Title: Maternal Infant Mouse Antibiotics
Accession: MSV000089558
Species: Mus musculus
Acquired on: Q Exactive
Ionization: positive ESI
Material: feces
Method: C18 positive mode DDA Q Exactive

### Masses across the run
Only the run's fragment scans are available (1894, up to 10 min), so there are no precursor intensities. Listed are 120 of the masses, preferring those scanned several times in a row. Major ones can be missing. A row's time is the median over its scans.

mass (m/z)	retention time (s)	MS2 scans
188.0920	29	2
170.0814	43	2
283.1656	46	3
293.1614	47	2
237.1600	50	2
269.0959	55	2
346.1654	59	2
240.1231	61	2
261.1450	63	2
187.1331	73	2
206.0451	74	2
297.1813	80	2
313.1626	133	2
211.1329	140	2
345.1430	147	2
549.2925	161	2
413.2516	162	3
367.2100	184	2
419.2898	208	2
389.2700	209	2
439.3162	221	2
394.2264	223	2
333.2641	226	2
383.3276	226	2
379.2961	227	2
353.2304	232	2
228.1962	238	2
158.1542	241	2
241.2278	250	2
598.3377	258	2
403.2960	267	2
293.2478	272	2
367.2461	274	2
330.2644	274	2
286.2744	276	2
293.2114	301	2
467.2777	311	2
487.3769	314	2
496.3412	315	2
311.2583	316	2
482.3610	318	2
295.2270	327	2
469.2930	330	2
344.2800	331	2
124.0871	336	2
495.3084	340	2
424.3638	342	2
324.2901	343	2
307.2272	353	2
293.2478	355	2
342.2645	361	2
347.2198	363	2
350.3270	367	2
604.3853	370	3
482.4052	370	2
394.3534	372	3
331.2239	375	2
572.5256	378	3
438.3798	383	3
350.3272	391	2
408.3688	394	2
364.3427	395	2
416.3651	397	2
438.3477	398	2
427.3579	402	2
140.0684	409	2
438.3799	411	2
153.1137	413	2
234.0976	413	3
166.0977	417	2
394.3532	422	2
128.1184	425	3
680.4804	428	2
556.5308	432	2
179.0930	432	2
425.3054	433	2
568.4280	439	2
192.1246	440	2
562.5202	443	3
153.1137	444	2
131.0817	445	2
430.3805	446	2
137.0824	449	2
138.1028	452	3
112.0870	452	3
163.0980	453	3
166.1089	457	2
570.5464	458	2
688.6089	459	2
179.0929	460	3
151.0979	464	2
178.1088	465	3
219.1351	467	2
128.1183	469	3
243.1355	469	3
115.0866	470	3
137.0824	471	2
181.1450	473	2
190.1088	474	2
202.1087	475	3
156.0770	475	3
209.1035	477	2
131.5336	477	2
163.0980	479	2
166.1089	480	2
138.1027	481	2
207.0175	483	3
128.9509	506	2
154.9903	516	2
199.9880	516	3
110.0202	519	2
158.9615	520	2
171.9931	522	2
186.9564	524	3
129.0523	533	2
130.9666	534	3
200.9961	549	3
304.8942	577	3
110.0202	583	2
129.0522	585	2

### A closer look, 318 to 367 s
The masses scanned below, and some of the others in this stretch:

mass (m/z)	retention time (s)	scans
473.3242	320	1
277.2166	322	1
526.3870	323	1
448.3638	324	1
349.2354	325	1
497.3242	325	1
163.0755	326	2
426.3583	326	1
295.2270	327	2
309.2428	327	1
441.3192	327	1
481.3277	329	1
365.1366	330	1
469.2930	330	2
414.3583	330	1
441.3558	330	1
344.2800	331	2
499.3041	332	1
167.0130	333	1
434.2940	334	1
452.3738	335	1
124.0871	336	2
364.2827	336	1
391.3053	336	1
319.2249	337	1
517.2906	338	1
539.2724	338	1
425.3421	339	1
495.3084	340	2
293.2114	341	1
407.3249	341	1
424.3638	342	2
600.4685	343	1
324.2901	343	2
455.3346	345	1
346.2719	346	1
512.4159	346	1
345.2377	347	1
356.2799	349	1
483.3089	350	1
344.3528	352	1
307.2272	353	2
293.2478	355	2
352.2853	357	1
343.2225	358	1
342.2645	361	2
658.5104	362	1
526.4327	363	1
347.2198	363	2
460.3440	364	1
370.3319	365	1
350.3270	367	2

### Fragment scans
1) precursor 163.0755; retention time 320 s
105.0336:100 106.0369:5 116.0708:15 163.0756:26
The ion is C10H11O2+. This scan alone may not settle the call. Confidence 0.95.
Ranked candidates for C10H10O2 [M+H]+: 0.35 Benzoylacetone, CC(=O)CC(=O)c1ccccc1; 0.16 Allyl benzoate, C=CCOC(=O)c1ccccc1; 0.49 not listed

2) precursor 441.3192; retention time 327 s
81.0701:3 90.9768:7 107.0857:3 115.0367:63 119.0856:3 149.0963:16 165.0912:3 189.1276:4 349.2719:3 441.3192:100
Low-mass fragments fit 149.0963 C10H13O+.

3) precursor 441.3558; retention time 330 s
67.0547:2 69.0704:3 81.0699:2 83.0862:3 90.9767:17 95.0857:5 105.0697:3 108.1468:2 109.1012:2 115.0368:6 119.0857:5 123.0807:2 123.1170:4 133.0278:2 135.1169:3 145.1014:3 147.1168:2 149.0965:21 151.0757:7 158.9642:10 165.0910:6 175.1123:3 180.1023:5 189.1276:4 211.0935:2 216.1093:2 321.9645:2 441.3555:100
Low-mass fragments fit 151.0757 C9H11O2+, 149.0965 C10H13O+, 123.1170 C9H15+, 119.0857 C9H11+, 95.0857 C7H11+.

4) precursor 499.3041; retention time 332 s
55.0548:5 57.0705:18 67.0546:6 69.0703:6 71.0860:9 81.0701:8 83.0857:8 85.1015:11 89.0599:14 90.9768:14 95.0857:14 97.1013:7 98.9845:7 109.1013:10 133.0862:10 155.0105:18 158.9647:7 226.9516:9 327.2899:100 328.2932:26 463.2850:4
Peaks explained: 327.2899 C20H39O3+, 155.0105 C3H8O5P+, 57.0705 C4H9+. A weak lead: LPG 17:0, C23H47O9P, [M+H]+. Confidence 0.65.

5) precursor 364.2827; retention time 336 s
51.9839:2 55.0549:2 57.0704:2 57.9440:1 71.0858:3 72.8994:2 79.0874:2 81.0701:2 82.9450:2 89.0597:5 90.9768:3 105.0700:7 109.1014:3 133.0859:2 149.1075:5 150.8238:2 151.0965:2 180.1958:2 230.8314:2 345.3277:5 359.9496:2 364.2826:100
The ion is C20H39NNaO3+. This ion alone may not settle the call.

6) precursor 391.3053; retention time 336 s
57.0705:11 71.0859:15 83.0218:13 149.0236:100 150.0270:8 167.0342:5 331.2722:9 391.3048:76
The ion is C21H43O6+. This scan alone may not settle the call.

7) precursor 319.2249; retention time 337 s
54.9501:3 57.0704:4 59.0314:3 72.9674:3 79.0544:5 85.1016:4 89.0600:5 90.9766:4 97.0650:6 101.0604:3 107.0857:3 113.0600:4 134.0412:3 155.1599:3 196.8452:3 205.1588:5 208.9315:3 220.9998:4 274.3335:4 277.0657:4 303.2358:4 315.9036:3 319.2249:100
The ion is C18H32NaO3+. This ion alone may not settle the call.

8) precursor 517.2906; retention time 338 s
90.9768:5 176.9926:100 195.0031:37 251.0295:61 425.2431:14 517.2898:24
A weak lead: LPG O-18:2, C24H47O8P, [M+Na]+. Confidence 0.65.

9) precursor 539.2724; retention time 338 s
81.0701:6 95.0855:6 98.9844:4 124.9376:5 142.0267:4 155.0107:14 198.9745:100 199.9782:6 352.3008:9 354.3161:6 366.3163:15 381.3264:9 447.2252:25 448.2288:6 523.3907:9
Appears at about the same time as scan 8, and together they fit one molecule, C24H47O8P, as [M+Na]+ there and [M+2Na-H]+ here. Without that clue: Low-mass fragments fit 95.0855 C7H11+, 81.0701 C6H9+.

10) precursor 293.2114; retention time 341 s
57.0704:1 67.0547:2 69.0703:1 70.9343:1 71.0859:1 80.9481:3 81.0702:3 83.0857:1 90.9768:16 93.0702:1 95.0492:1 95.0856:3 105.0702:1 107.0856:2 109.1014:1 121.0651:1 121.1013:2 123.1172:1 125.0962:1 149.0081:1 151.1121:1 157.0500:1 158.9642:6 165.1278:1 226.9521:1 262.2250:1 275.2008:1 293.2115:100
The ion is C18H29O3+.

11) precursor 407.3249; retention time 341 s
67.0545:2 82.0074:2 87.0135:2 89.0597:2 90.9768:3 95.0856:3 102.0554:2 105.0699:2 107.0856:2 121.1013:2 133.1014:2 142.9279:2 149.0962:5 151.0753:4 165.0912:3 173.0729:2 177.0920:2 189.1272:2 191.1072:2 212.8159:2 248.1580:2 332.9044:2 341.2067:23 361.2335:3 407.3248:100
The ion is C22H44N2NaO3+. This ion alone may not settle the call.

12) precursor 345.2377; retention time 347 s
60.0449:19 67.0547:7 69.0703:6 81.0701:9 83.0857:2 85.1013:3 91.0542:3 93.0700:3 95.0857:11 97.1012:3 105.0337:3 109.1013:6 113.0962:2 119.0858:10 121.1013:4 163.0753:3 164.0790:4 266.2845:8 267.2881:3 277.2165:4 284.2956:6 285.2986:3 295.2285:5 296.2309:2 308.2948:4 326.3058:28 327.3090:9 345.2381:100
Low-mass fragments fit 119.0858 C9H11+, 95.0857 C7H11+, 81.0701 C6H9+, 67.0547 C5H7+, 60.0449 C2H6NO+.

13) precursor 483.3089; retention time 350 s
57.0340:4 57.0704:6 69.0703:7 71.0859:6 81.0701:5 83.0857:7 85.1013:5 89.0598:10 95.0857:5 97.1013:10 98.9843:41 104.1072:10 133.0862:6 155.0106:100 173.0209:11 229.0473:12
Assigned ions: 229.0473 C6H14O7P+, 155.0106 C3H8O5P+, 98.9843 H4O4P+. A weak lead: LPG O-17:1, C23H47O8P, [M+H]+. Confidence 0.53.

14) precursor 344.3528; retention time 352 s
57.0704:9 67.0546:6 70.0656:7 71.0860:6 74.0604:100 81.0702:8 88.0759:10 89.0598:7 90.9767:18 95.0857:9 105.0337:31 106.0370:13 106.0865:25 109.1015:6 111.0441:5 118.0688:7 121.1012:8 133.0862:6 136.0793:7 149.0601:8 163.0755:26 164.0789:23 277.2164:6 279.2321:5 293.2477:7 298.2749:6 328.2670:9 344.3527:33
Best ion formula, uncertain: C21H46NO2+. The call may need more than this one scan. Confidence 0.58.

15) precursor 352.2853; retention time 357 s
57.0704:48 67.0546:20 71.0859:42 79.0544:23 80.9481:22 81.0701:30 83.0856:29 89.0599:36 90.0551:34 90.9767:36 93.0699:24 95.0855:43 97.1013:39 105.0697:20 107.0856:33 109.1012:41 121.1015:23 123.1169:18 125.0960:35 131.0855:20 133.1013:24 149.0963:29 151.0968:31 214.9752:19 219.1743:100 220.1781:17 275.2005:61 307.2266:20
Best ion formula, uncertain: C21H38NO3+. Confidence 0.86.

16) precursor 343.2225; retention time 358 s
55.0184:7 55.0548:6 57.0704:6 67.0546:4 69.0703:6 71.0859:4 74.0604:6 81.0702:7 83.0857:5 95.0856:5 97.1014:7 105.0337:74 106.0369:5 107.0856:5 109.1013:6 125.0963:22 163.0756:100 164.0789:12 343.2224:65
Ranked ion formulas (unconfirmed): C17H31N2O5+, score 0.15. Low-mass fragments fit 125.0963 C8H13O+, 97.1014 C7H13+, 81.0702 C6H9+, 55.0548 C4H7+, 55.0184 C3H3O+.

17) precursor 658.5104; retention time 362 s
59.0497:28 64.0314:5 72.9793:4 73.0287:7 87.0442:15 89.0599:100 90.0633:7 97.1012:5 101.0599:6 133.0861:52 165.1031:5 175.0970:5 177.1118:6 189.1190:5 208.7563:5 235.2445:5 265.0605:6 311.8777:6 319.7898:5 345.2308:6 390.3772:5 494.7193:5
Likely formula C33H68O11 ([M+NH4]+, ion C33H72NO11+). Confidence 0.73.
Ranked candidates for C33H68O11 [M+NH4]+: 0.22 C13-Alcohol-10-ethoxylate, CCCCCCCCCCCCCOCCOCCOCCOCCOCCOCCOCCOCCOCCOCCO; 0.20 CCCCCCCCCCCC(C)OCCOCCOCCOCCOCCOCCOCCOCCOCCOCCO; 0.05 CC(C)CCCCCCCCCCOCCOCCOCCOCCOCCOCCOCCOCCOCCOCCO; 0.53 not listed

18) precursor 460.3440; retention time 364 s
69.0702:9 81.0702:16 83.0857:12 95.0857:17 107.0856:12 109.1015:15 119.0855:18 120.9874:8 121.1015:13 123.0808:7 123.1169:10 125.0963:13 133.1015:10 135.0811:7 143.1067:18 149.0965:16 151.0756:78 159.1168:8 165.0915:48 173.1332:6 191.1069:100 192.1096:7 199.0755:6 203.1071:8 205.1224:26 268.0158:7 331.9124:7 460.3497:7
Tentatively COc1cc(C)c2c(c1)CCC(C)(CCC=C(C)CCC=C(C)CCCC(C)C(=O)O)O2 or a related isomer (C28H42O4, [M+NH4]+). Confidence 0.50.

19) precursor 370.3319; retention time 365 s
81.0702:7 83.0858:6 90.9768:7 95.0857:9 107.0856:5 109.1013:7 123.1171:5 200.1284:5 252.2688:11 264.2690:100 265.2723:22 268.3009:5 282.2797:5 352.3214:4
Fragments: 264.2690 C18H34N+, 252.2688 C17H34N+, 95.0857 C7H11+. A weak lead: Cer 22:1;O2, C22H43NO3, [M+H]+. Confidence 0.64.

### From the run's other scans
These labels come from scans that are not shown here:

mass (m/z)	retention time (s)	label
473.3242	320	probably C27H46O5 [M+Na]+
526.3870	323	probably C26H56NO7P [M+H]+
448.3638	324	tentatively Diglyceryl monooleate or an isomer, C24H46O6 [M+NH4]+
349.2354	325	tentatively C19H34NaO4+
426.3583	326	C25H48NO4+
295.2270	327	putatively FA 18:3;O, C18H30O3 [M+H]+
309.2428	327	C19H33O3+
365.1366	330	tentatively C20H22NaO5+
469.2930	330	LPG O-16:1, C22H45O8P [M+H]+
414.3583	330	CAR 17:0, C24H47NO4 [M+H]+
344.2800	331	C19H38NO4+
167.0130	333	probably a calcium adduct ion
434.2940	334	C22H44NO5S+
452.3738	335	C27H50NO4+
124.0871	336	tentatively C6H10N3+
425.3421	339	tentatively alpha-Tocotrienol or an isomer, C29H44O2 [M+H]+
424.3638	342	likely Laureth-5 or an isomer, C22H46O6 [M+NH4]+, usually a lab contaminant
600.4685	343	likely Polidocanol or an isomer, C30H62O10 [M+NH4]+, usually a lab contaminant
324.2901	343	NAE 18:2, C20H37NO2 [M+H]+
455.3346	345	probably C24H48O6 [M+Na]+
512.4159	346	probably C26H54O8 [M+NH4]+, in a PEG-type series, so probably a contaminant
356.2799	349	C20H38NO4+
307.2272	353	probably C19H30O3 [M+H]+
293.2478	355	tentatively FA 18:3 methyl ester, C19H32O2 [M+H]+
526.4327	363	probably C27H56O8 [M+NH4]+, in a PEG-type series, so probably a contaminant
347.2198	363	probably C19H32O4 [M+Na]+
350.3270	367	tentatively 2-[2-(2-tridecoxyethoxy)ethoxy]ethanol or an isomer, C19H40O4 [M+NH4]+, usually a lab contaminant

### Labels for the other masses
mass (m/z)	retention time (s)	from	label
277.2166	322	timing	probably [M+H-H2O]+ of the molecule that gives 295.2270 (putatively FA 18:3;O)
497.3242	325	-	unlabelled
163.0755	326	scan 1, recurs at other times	probably C10H11O2+ (perhaps background, or a peak's tail)
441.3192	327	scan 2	unlabelled
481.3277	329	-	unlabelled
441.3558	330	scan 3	unlabelled
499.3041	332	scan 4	tentatively LPG 17:0, C23H47O9P [M+H]+
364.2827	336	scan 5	probably C20H39NNaO3+
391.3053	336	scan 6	probably C21H43O6+
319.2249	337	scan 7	probably C18H32NaO3+
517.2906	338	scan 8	tentatively LPG O-18:2, C24H47O8P [M+Na]+
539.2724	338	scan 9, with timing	probably [M+2Na-H]+ of the molecule that gives 517.2906 (tentatively LPG O-18:2)
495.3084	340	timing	probably [M+H]+ of the molecule that gives 517.2906 (tentatively LPG O-18:2)
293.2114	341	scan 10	probably C18H29O3+
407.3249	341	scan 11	probably C22H44N2NaO3+
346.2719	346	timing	probably [M+Na]+ of the molecule that gives 324.2901 (NAE 18:2)
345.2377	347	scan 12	unlabelled
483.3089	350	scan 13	tentatively LPG O-17:1, C23H47O8P [M+H]+
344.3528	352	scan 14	tentatively C21H46NO2+
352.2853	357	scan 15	tentatively C21H38NO3+
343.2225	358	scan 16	unlabelled
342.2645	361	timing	probably [M+NH4]+ of the molecule that gives 347.2198 (C19H32O4)
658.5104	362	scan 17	probably C33H68O11 [M+NH4]+
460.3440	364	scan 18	tentatively COc1cc(C)c2c(c1)CCC(C)(CCC=C(C)CCC=C(C)CCCC(C)C(=O)O)O2 or an isomer, C28H42O4 [M+NH4]+
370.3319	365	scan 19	tentatively Cer 22:1;O2, C22H43NO3 [M+H]+

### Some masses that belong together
- At 327 s, 2 masses probably come from one molecule, putatively FA 18:3;O (C18H30O3): 295.2270 [M+H]+ and 277.2166 [M+H-H2O]+.
- At 338 s, 3 masses probably come from one molecule, tentatively LPG O-18:2 (C24H47O8P): 517.2906 [M+Na]+, 495.3084 [M+H]+ and 539.2724 [M+2Na-H]+.
- At 343 s, 2 masses probably come from one molecule, NAE 18:2 (C20H37NO2): 324.2901 [M+H]+ and 346.2719 [M+Na]+.
- At 363 s, 2 masses probably come from one molecule, C19H32O4: 347.2198 [M+Na]+ and 342.2645 [M+NH4]+.